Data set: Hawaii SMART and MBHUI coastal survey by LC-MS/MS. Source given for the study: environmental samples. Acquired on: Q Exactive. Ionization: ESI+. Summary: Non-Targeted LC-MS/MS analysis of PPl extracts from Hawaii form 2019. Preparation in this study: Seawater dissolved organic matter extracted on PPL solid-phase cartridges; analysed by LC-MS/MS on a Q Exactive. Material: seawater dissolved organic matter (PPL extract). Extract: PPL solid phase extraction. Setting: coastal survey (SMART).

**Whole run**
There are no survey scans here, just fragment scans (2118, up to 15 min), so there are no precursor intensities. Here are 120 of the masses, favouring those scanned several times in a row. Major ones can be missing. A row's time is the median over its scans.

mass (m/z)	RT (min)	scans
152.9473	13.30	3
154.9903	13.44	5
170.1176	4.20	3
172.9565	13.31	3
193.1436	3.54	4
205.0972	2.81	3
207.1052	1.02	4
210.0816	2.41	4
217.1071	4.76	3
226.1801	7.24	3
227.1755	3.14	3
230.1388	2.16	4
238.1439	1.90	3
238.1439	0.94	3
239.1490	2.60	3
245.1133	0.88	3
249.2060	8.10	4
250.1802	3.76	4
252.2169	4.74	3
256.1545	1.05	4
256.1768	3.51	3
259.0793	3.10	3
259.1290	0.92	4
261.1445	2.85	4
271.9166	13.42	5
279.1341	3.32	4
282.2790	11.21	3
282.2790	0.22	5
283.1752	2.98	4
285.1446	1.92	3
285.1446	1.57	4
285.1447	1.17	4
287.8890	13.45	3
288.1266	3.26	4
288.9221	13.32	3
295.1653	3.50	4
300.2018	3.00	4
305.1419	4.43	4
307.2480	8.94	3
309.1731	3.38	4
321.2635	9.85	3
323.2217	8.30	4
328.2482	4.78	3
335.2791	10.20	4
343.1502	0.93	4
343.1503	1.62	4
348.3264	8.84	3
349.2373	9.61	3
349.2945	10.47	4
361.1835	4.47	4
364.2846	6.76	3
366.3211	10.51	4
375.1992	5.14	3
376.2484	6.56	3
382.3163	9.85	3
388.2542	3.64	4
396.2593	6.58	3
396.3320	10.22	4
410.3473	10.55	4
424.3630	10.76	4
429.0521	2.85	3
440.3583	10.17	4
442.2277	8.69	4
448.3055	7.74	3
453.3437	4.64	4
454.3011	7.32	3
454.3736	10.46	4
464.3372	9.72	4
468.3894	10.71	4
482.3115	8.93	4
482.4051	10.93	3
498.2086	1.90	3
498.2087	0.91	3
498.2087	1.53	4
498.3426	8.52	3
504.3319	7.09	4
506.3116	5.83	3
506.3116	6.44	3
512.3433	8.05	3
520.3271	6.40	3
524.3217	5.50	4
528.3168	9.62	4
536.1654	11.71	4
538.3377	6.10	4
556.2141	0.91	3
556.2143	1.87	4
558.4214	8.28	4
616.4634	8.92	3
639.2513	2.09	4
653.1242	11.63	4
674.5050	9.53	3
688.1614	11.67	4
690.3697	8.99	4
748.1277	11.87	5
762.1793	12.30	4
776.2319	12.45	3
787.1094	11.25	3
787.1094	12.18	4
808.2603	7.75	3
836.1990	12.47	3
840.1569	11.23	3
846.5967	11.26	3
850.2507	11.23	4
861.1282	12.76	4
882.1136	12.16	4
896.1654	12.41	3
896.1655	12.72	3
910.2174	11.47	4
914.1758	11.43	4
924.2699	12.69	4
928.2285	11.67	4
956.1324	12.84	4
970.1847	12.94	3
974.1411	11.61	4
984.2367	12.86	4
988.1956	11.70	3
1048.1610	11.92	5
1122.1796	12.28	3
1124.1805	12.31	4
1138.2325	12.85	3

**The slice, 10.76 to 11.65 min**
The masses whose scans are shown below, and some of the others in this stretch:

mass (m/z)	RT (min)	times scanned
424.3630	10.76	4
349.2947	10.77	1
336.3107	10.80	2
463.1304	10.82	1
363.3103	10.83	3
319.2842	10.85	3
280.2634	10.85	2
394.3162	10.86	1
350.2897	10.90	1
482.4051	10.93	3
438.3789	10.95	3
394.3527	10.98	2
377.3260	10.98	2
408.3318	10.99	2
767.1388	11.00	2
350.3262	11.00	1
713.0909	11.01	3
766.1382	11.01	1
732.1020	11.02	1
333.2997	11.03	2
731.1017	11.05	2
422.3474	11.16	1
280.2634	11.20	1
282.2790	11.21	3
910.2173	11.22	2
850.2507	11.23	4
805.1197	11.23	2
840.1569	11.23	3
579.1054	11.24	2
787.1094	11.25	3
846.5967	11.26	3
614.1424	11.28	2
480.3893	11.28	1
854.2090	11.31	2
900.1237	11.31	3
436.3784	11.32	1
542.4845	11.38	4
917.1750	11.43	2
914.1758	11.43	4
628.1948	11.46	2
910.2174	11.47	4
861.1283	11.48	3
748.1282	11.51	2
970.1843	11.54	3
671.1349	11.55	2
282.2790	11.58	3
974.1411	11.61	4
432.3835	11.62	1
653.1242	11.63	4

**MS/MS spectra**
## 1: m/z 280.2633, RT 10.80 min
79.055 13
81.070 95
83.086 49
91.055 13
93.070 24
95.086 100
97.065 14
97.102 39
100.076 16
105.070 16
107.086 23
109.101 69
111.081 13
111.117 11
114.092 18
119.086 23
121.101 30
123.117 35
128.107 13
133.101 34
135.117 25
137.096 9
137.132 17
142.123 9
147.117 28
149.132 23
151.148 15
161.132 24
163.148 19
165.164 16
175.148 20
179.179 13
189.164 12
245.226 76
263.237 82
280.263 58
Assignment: The ion is C18H34NO+. Estimated probability 0.99. Likely class: Fatty Acyls.
Peaks:
  m/z 79.055 C6H7+
  m/z 81.070 C6H9+
  m/z 83.086 C6H11+
  m/z 91.055 C7H7+
  m/z 93.070 C7H9+
  m/z 95.086 C7H11+
  m/z 97.065 C6H9O+
  m/z 97.102 C7H13+
  m/z 100.076 C5H10NO+
  m/z 105.070 C8H9+
  m/z 107.086 C8H11+
  m/z 109.101 C8H13+
  m/z 111.081 C7H11O+
  m/z 111.117 C8H15+
  m/z 114.092 C6H12NO+
  m/z 119.086 C9H11+
  m/z 121.101 C9H13+
  m/z 123.117 C9H15+
  m/z 128.107 C7H14NO+
  m/z 133.101 C10H13+
  m/z 135.117 C10H15+
  m/z 137.096 C9H13O+
  m/z 137.132 C10H17+
  m/z 142.123 C8H16NO+
  m/z 147.117 C11H15+
  m/z 149.132 C11H17+
  m/z 151.148 C11H19+
  m/z 163.148 C12H19+
  m/z 165.164 C12H21+
  m/z 179.179 C13H23+
  m/z 245.226 C18H29+ (loss of H2O + NH3)
  m/z 263.237 C18H31O+ (loss of NH3)
  m/z 280.263 C18H34NO+ (precursor)

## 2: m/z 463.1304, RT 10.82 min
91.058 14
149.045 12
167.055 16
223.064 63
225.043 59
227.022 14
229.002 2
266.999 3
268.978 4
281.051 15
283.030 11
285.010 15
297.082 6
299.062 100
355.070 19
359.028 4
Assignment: Level 2: C23H25F3N2O5S | [M+H-2H2O]+ | CC1CN(c2ccc(OC(F)(F)F)cc2)CC(C)N1S(=O)(=O)c1cccc2c1CC(C(=O)O)C2 Regioisomers cannot be ruled out by MS2.
Peaks:
  m/z 91.058 C4H11S+
  m/z 281.051 C16H11NO2S+•
  m/z 283.030 C15H9NO3S+•
  m/z 297.082 C20H10FN2+
  m/z 299.062 C16H13NO3S+•
  m/z 355.070 C19H10F3N2O2+

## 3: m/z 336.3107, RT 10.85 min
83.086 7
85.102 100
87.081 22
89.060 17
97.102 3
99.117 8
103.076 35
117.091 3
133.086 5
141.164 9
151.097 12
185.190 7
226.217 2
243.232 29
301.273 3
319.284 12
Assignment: [M+NH4]+ of C18H38O4; a weak lead is Triethylene Glycol Monododecyl Ether, CCCCCCCCCCCCOCCOCCOCCO or something close to it. Estimated probability 0.60. Likely class: Organooxygen compounds.
Peaks:
  m/z 83.086 C6H11+
  m/z 85.102 C6H13+
  m/z 87.081 C5H11O+
  m/z 99.117 C7H15+
  m/z 103.076 C5H11O2+
  m/z 141.164 C10H21+
  m/z 151.097 C6H15O4+
  m/z 243.232 C15H31O2+
  m/z 319.284 C18H39O4+ (loss of NH3)

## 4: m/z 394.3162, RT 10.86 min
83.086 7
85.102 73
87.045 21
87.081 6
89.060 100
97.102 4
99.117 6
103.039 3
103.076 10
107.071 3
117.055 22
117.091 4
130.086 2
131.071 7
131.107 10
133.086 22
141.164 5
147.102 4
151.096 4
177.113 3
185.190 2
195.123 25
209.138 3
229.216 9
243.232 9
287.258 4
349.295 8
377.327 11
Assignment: C20H44NO6+; most likely C20H40O6 as [M+NH4]+. No structure assigned. Estimated probability 0.97. Likely class: Carboxylic acids and derivatives.
Peaks:
  m/z 83.086 C6H11+
  m/z 85.102 C6H13+
  m/z 87.045 C4H7O2+
  m/z 87.081 C5H11O+
  m/z 89.060 C4H9O2+
  m/z 99.117 C7H15+
  m/z 103.076 C5H11O2+
  m/z 117.055 C5H9O3+
  m/z 131.071 C6H11O3+
  m/z 131.107 C7H15O2+
  m/z 133.086 C6H13O3+
  m/z 141.164 C10H21+
  m/z 195.123 C8H19O5+
  m/z 229.216 C14H29O2+
  m/z 243.232 C15H31O2+
  m/z 349.295 C19H41O5+ (loss of CH3NO)

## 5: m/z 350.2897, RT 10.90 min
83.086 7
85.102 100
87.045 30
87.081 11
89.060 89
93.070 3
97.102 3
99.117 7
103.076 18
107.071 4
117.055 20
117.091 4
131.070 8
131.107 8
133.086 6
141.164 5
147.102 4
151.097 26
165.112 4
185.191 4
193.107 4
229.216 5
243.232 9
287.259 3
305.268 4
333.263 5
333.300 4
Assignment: C18H40NO5+; most likely C18H36O5 as [M+NH4]+. No structure assigned. Estimated probability 0.94.
Peaks:
  m/z 83.086 C6H11+
  m/z 85.102 C6H13+
  m/z 87.045 C4H7O2+
  m/z 87.081 C5H11O+
  m/z 99.117 C7H15+
  m/z 103.076 C5H11O2+
  m/z 117.055 C5H9O3+
  m/z 131.070 C6H11O3+
  m/z 131.107 C7H15O2+
  m/z 141.164 C10H21+
  m/z 151.097 C6H15O4+
  m/z 229.216 C14H29O2+
  m/z 243.232 C15H31O2+
  m/z 305.268 C17H37O4+ (loss of CH3NO)
  m/z 333.263 C18H37O5+ (loss of NH3)

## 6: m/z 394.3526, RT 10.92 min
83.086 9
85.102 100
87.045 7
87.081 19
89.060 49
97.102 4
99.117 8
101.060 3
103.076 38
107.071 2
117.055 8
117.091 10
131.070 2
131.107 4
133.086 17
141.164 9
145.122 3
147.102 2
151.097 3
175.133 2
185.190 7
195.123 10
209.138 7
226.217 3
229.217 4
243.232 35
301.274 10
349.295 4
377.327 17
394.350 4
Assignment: C21H48NO5+; most likely C21H44O5 as [M+NH4]+. No structure assigned. Estimated probability 0.96. Likely class: Organooxygen compounds.
Peaks:
  m/z 83.086 C6H11+
  m/z 85.102 C6H13+
  m/z 87.045 C4H7O2+
  m/z 87.081 C5H11O+
  m/z 97.102 C7H13+
  m/z 99.117 C7H15+
  m/z 103.076 C5H11O2+
  m/z 117.055 C5H9O3+
  m/z 117.091 C6H13O2+
  m/z 141.164 C10H21+
  m/z 185.190 C12H25O+
  m/z 195.123 C8H19O5+
  m/z 209.138 C9H21O5+
  m/z 301.274 C18H37O3+
  m/z 377.327 C21H45O5+ (loss of NH3)
  m/z 394.350 C21H48NO5+ (precursor)
Chance of each structure for C21H44O5 [M+NH4]+:
  CCCCCCCCCCOCCOCC(C)OCC(C)OCC(C)O (in silico): 0.10
  other: 0.90

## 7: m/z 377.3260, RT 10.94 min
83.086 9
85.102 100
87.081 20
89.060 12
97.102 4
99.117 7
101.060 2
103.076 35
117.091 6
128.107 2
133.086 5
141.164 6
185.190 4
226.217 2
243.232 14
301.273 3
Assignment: Appears at about the same time as scan 6, and the two masses fit one molecule, C21H44O5, as [M+NH4]+ there and [M+H]+ here. The ion is then C21H45O5+.
Peaks:
  m/z 83.086 C6H11+
  m/z 85.102 C6H13+
  m/z 87.081 C5H11O+
  m/z 99.117 C7H15+
  m/z 103.076 C5H11O2+
  m/z 117.091 C6H13O2+
  m/z 141.164 C10H21+
  m/z 185.190 C12H25O+
  m/z 243.232 C15H31O2+
Chance of each structure for C21H44O5 [M+H]+:
  CCCCCCCCCCOCCOCC(C)OCC(C)OCC(C)O (in silico): 0.14
  other: 0.86

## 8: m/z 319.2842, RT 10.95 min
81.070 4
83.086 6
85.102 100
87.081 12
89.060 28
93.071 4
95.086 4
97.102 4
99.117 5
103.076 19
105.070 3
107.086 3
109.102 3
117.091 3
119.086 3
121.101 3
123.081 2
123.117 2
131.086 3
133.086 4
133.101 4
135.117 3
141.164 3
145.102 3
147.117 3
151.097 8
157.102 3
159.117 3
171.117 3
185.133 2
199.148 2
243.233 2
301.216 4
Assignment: Appears at about the same time as scan 3, and together they fit one molecule, C18H38O4, as [M+NH4]+ there and [M+H]+ here. That would make the ion C18H39O4+.
Peaks:
  m/z 83.086 C6H11+
  m/z 85.102 C6H13+
  m/z 87.081 C5H11O+
  m/z 95.086 C7H11+
  m/z 97.102 C7H13+
  m/z 99.117 C7H15+
  m/z 103.076 C5H11O2+
  m/z 151.097 C6H15O4+
Chance of each structure for C18H38O4 [M+H]+:
  Triethylene Glycol Monododecyl Ether, CCCCCCCCCCCCOCCOCCOCCO: 0.18
  2-[2-[2-(3-methylundecoxy)ethoxy]ethoxy]ethanol, CCCCCCCCC(C)CCOCCOCCOCCO: 0.04
  other: 0.78

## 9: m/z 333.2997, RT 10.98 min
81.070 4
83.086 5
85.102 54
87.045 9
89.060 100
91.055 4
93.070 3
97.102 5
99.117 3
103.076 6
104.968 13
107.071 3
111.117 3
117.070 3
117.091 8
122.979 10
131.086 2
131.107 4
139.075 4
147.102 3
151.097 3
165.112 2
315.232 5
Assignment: [M+H]+ of C19H40O4; a weak lead is 2-[2-(2-tridecoxyethoxy)ethoxy]ethanol, CCCCCCCCCCCCCOCCOCCOCCO or something close to it. Estimated probability 0.52. Likely class: Organooxygen compounds.
Peaks:
  m/z 83.086 C6H11+
  m/z 85.102 C6H13+
  m/z 87.045 C4H7O2+
  m/z 97.102 C7H13+
  m/z 103.076 C5H11O2+
  m/z 117.091 C6H13O2+
  m/z 131.107 C7H15O2+

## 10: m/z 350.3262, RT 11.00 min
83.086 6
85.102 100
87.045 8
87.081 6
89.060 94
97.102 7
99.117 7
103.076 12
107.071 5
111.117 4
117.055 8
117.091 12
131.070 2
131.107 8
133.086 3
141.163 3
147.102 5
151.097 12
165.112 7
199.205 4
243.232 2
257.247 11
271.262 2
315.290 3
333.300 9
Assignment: Appears at about the same time as scan 9, and the two masses fit one molecule, C19H40O4, as [M+H]+ there and [M+NH4]+ here. That would make the ion C19H44NO4+.
Peaks:
  m/z 83.086 C6H11+
  m/z 85.102 C6H13+
  m/z 87.045 C4H7O2+
  m/z 87.081 C5H11O+
  m/z 97.102 C7H13+
  m/z 99.117 C7H15+
  m/z 103.076 C5H11O2+
  m/z 107.071 C4H11O3+
  m/z 117.055 C5H9O3+
  m/z 117.091 C6H13O2+
  m/z 131.107 C7H15O2+
  m/z 147.102 C7H15O3+
  m/z 151.097 C6H15O4+
  m/z 165.112 C7H17O4+
  m/z 257.247 C16H33O2+
  m/z 333.300 C19H41O4+ (loss of NH3)
Chance of each structure for C19H40O4 [M+NH4]+:
  2-[2-(2-tridecoxyethoxy)ethoxy]ethanol, CCCCCCCCCCCCCOCCOCCOCCO: 0.46
  2-[2-[2-(11-methyldodecoxy)ethoxy]ethoxy]ethanol, CC(C)CCCCCCCCCCOCCOCCOCCO: 0.05
  CCCCCCCCCCCCOCCCOCCOCCO (in silico): 0.03
  other: 0.46

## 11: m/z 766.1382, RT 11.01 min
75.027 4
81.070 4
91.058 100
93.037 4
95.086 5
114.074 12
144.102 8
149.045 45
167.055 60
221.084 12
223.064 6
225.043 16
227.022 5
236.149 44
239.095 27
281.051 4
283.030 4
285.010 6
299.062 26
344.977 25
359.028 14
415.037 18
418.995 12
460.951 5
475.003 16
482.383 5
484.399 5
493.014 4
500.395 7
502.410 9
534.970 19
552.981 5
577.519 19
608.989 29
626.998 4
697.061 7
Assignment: Likely siloxane background ion. This scan alone may not settle the call. Estimated probability 0.93.

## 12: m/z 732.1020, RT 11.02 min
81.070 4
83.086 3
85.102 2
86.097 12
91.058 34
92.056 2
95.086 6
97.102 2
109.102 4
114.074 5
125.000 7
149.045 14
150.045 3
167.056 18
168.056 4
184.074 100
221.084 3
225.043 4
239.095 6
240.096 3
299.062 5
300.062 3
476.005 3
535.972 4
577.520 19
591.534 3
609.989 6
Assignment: Fragments with one fitting formula: 149.045 C5H9O5+, 95.086 C7H11+, 86.097 C5H12N+.

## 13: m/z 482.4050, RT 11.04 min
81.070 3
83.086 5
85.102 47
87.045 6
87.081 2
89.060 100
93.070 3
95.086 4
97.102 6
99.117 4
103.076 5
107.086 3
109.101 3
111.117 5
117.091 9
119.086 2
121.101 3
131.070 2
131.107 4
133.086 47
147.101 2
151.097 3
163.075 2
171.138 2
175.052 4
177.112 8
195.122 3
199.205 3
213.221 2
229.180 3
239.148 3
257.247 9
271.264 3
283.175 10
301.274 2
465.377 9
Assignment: C25H56NO7+; most likely C25H52O7 as [M+NH4]+. No structure assigned. Estimated probability 0.95. Likely class: Organooxygen compounds.
Peaks:
  m/z 83.086 C6H11+
  m/z 85.102 C6H13+
  m/z 87.045 C4H7O2+
  m/z 97.102 C7H13+
  m/z 103.076 C5H11O2+
  m/z 111.117 C8H15+
  m/z 117.091 C6H13O2+
  m/z 131.107 C7H15O2+
  m/z 257.247 C16H33O2+
  m/z 283.175 C12H27O7+

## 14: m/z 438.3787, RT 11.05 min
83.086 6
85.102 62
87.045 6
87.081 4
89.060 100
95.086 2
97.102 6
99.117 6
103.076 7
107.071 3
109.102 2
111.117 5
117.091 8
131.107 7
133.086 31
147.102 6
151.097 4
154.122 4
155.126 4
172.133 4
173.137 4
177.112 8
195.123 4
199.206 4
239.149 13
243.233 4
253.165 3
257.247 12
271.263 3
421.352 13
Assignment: C23H52NO6+; most likely C23H48O6 as [M+NH4]+. No structure assigned. Estimated probability 0.96. Likely class: Organooxygen compounds.
Peaks:
  m/z 83.086 C6H11+
  m/z 85.102 C6H13+
  m/z 87.045 C4H7O2+
  m/z 97.102 C7H13+
  m/z 99.117 C7H15+
  m/z 103.076 C5H11O2+
  m/z 111.117 C8H15+
  m/z 117.091 C6H13O2+
  m/z 131.107 C7H15O2+
  m/z 147.102 C7H15O3+
  m/z 151.097 C6H15O4+
  m/z 239.149 C10H23O6+
  m/z 421.352 C23H49O6+ (loss of NH3)
Chance of each structure for C23H48O6 [M+NH4]+:
  CCCCCCCCCCOCC(C)OCC(C)OCC(C)OCCOCCO (in silico): 0.17
  other: 0.83

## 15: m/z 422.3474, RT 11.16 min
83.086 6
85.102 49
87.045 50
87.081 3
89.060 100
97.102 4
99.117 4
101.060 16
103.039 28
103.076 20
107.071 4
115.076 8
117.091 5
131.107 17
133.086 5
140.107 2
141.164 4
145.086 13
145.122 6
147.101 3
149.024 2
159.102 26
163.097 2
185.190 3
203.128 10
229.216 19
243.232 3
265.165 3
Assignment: [M+NH4]+ of C22H44O6; a weak lead is C=COCCOCCOCCOCCOCCOCCCCCCCCCC or something close to it. Estimated probability 0.50.
Peaks:
  m/z 83.086 C6H11+
  m/z 85.102 C6H13+
  m/z 87.045 C4H7O2+
  m/z 101.060 C5H9O2+
  m/z 103.039 C4H7O3+
  m/z 103.076 C5H11O2+
  m/z 115.076 C6H11O2+
  m/z 117.091 C6H13O2+
  m/z 131.107 C7H15O2+
  m/z 145.086 C7H13O3+
  m/z 145.122 C8H17O2+
  m/z 159.102 C8H15O3+
  m/z 203.128 C10H19O4+
  m/z 229.216 C14H29O2+
Chance of each structure for C22H44O6 [M+NH4]+:
  C=COCCOCCOCCOCCOCCOCCCCCCCCCC: 0.36
  other: 0.64

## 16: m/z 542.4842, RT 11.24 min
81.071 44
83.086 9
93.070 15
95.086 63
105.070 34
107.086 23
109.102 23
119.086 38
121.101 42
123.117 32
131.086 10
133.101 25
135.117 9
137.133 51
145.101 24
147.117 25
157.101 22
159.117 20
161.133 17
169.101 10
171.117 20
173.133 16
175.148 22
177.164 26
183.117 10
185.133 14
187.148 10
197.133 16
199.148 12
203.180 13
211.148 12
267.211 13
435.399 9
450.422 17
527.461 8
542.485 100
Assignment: Fragments with one fitting formula: 173.133 C13H17+, 171.117 C13H15+, 169.101 C13H13+, 161.133 C12H17+, 159.117 C12H15+, 157.101 C12H13+, 147.117 C11H15+, 145.101 C11H13+, 137.133 C10H17+, 135.117 C10H15+, 133.101 C10H13+, 131.086 C10H11+, 123.117 C9H15+, 121.101 C9H13+, 119.086 C9H11+, 109.102 C8H13+, 107.086 C8H11+, 105.070 C8H9+, 95.086 C7H11+, 93.070 C7H9+, 83.086 C6H11+, 81.071 C6H9+.

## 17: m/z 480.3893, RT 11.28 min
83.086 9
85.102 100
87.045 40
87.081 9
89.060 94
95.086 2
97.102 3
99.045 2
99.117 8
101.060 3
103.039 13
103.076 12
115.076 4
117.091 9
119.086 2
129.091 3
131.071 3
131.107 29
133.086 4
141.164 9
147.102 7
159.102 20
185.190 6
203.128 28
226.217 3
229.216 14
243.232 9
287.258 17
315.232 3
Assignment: C25H54NO7+; most likely C25H50O7 as [M+NH4]+. No structure assigned. Estimated probability 0.96. Likely class: Organooxygen compounds.
Peaks:
  m/z 83.086 C6H11+
  m/z 85.102 C6H13+
  m/z 87.045 C4H7O2+
  m/z 87.081 C5H11O+
  m/z 99.117 C7H15+
  m/z 103.039 C4H7O3+
  m/z 103.076 C5H11O2+
  m/z 115.076 C6H11O2+
  m/z 117.091 C6H13O2+
  m/z 131.107 C7H15O2+
  m/z 141.164 C10H21+
  m/z 147.102 C7H15O3+
  m/z 159.102 C8H15O3+
  m/z 185.190 C12H25O+
  m/z 203.128 C10H19O4+
  m/z 229.216 C14H29O2+
  m/z 243.232 C15H31O2+
  m/z 287.258 C17H35O3+
Chance of each structure for C25H50O7 [M+NH4]+:
  C=CCOCCOCCOCCOCCOCCOCCOCCCCCCCCCC: 0.12
  other: 0.88

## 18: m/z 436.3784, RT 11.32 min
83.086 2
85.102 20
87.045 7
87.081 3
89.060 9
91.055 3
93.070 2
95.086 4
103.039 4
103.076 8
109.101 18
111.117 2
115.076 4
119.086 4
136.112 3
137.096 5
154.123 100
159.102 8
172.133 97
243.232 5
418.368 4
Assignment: C27H50NO3+; most likely C27H49NO3 as [M+H]+. No structure assigned. Estimated probability 0.90.
Peaks:
  m/z 85.102 C6H13+
  m/z 87.045 C4H7O2+
  m/z 95.086 C7H11+
  m/z 103.076 C5H11O2+
  m/z 109.101 C8H13+
  m/z 119.086 C9H11+
  m/z 137.096 C9H13O+
  m/z 154.123 C9H16NO+
  m/z 159.102 C8H15O3+
  m/z 172.133 C9H18NO2+
  m/z 243.232 C15H31O2+
  m/z 418.368 C27H48NO2+ (loss of H2O)

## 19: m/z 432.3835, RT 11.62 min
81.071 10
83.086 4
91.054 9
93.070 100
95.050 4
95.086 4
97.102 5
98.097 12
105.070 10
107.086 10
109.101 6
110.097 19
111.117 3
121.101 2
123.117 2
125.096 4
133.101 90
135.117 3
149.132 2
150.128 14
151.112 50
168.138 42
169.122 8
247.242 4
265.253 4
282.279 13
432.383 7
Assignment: C28H50NO2+; most likely C28H49NO2 as [M+H]+. No structure assigned. Estimated probability 0.77.
Peaks:
  m/z 81.071 C6H9+
  m/z 83.086 C6H11+
  m/z 91.054 C7H7+
  m/z 93.070 C7H9+
  m/z 95.086 C7H11+
  m/z 97.102 C7H13+
  m/z 98.097 C6H12N+
  m/z 105.070 C8H9+
  m/z 107.086 C8H11+
  m/z 109.101 C8H13+
  m/z 110.097 C7H12N+
  m/z 125.096 C8H13O+
  m/z 133.101 C10H13+
  m/z 150.128 C10H16N+
  m/z 151.112 C10H15O+
  m/z 168.138 C10H18NO+
  m/z 169.122 C10H17O2+
  m/z 247.242 C18H31+
  m/z 282.279 C18H36NO+
  m/z 432.383 C28H50NO2+ (precursor)

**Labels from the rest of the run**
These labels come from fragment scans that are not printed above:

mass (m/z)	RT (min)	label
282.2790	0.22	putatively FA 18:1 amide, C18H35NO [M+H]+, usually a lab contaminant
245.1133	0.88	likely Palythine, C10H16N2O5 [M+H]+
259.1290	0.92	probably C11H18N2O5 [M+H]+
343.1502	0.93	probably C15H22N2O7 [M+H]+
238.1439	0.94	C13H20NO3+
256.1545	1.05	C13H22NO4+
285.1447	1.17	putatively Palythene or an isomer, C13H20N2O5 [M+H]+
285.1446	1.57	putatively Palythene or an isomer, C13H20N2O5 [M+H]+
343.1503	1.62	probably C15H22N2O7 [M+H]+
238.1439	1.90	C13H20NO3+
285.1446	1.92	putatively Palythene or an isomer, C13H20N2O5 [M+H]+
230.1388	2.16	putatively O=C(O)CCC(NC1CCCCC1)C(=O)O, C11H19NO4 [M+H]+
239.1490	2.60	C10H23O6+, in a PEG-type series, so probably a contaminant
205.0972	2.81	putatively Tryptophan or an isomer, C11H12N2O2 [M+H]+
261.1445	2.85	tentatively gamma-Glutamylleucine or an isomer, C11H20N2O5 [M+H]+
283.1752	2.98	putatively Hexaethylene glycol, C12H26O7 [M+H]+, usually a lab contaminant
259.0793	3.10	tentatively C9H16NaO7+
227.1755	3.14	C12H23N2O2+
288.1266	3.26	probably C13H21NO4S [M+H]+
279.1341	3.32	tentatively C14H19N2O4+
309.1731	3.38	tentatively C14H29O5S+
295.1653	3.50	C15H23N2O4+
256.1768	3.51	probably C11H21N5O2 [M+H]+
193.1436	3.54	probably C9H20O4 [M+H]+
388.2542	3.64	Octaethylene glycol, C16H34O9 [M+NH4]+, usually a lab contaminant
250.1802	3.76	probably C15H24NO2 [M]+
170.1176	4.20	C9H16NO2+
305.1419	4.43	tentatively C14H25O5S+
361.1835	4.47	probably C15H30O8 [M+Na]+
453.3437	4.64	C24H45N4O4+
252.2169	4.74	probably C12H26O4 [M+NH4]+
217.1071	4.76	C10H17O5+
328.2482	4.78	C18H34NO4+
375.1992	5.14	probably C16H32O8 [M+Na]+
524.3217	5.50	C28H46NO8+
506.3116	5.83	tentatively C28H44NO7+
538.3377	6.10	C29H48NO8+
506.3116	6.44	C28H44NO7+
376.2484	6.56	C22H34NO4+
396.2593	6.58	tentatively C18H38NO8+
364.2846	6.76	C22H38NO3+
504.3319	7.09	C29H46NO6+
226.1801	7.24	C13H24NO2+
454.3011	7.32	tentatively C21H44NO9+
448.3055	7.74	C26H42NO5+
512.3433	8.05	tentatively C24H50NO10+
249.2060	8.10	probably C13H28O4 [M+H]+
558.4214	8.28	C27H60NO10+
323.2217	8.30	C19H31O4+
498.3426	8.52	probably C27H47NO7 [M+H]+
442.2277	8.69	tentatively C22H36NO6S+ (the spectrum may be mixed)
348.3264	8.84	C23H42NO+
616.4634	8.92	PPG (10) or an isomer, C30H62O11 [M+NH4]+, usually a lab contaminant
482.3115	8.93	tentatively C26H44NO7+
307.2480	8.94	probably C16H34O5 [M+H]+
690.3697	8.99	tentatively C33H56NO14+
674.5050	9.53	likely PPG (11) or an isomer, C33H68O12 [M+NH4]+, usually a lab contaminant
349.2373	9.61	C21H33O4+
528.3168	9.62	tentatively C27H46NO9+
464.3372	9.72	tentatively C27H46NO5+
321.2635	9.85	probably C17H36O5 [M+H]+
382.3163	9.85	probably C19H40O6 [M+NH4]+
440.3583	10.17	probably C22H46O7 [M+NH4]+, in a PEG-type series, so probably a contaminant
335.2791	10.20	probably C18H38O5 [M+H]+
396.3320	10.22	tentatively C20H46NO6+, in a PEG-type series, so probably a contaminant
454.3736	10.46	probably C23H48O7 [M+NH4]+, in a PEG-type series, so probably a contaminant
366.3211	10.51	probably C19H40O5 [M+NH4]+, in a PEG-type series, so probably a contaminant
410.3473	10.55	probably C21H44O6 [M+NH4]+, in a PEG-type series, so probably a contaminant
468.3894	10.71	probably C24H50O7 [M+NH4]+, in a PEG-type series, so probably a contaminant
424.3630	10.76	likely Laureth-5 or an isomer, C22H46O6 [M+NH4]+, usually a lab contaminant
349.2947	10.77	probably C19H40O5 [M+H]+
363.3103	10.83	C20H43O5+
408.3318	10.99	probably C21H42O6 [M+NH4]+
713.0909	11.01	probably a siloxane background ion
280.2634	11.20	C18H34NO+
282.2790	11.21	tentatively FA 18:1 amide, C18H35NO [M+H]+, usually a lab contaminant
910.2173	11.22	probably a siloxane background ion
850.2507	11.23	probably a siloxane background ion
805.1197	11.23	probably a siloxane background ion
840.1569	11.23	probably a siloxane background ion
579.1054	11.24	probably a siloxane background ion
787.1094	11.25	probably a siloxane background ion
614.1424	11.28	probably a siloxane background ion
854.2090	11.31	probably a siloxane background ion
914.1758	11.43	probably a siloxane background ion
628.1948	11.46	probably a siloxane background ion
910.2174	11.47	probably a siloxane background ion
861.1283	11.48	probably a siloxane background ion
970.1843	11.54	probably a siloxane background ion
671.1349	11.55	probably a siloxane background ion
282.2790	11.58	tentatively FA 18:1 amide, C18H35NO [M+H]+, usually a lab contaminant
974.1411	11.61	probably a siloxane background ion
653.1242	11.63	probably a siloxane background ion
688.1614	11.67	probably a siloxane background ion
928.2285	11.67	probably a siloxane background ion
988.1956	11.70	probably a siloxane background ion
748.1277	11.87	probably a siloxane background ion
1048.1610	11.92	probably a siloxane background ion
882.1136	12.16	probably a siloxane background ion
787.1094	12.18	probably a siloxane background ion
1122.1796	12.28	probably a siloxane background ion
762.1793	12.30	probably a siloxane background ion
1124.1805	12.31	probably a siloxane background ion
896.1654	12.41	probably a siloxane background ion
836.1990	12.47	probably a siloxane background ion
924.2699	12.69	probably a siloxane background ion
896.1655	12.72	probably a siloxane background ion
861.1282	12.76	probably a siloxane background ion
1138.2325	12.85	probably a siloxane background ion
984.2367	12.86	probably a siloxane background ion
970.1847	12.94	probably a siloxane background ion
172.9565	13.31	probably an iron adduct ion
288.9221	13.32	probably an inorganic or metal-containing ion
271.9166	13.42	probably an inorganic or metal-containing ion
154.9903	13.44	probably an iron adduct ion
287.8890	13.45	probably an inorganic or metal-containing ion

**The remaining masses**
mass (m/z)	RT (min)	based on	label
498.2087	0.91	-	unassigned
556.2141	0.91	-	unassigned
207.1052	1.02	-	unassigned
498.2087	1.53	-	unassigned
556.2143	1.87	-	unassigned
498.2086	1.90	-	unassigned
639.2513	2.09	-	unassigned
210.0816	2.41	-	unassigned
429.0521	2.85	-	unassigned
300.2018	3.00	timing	probably [M+NH4]+ of the molecule that gives 283.1752 (putatively Hexaethylene glycol), usually a lab contaminant
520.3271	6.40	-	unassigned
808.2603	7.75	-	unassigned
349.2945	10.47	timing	probably [M+H]+ of the molecule that gives 366.3211 (C19H40O5), in a PEG-type series, so probably a contaminant
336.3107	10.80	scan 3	tentatively Triethylene Glycol Monododecyl Ether or an isomer, C18H38O4 [M+NH4]+, usually a lab contaminant
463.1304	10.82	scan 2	putatively CC1CN(c2ccc(OC(F)(F)F)cc2)CC(C)N1S(=O)(=O)c1cccc2c1CC(C(=O)O)C2, C23H25F3N2O5S [M+H-2H2O]+
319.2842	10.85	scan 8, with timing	probably [M+H]+ of the molecule that gives 336.3107 (tentatively Triethylene Glycol Monododecyl Ether or an isomer), usually a lab contaminant
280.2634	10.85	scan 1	C18H34NO+
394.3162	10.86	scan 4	probably C20H40O6 [M+NH4]+
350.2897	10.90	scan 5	probably C18H36O5 [M+NH4]+
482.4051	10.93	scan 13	probably C25H52O7 [M+NH4]+
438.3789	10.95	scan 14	probably C23H48O6 [M+NH4]+
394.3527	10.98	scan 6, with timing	probably [M+NH4]+ of the molecule that gives 377.3260 (C21H44O5)
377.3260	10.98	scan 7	probably C21H44O5 [M+H]+
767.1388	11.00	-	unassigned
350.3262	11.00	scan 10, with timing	probably [M+NH4]+ of the molecule that gives 333.2997 (tentatively 2-[2-(2-tridecoxyethoxy)ethoxy]ethanol or an isomer), usually a lab contaminant
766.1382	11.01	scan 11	probably a siloxane background ion
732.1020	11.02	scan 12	unassigned
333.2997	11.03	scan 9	tentatively 2-[2-(2-tridecoxyethoxy)ethoxy]ethanol or an isomer, C19H40O4 [M+H]+, usually a lab contaminant
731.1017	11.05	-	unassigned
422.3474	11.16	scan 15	tentatively C=COCCOCCOCCOCCOCCOCCCCCCCCCC or an isomer, C22H44O6 [M+NH4]+, usually a lab contaminant
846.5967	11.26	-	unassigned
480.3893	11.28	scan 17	probably C25H50O7 [M+NH4]+
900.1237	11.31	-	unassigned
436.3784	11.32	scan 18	probably C27H49NO3 [M+H]+
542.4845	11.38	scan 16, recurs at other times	unassigned (perhaps background, or a peak's tail)
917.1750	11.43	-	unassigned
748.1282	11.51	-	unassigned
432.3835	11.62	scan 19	probably C28H49NO2 [M+H]+
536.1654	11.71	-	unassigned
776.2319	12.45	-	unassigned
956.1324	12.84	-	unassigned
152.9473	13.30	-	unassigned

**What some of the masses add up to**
- At 2.98 min, 2 masses probably come from one molecule, putatively Hexaethylene glycol (C12H26O7), usually a lab contaminant: 283.1752 [M+H]+ and 300.2018 [M+NH4]+.
- At 10.51 min, 2 masses probably come from one molecule, C19H40O5, in a PEG-type series, so probably a contaminant: 366.3211 [M+NH4]+ and 349.2945 [M+H]+.
- At 10.80 min, 2 masses probably come from one molecule, tentatively Triethylene Glycol Monododecyl Ether or an isomer (C18H38O4), usually a lab contaminant: 336.3107 [M+NH4]+ and 319.2842 [M+H]+.
- At 10.98 min, 2 masses probably come from one molecule, C21H44O5: 377.3260 [M+H]+ and 394.3527 [M+NH4]+.
- At 11.03 min, 2 masses probably come from one molecule, tentatively 2-[2-(2-tridecoxyethoxy)ethoxy]ethanol or an isomer (C19H40O4), usually a lab contaminant: 333.2997 [M+H]+ and 350.3262 [M+NH4]+.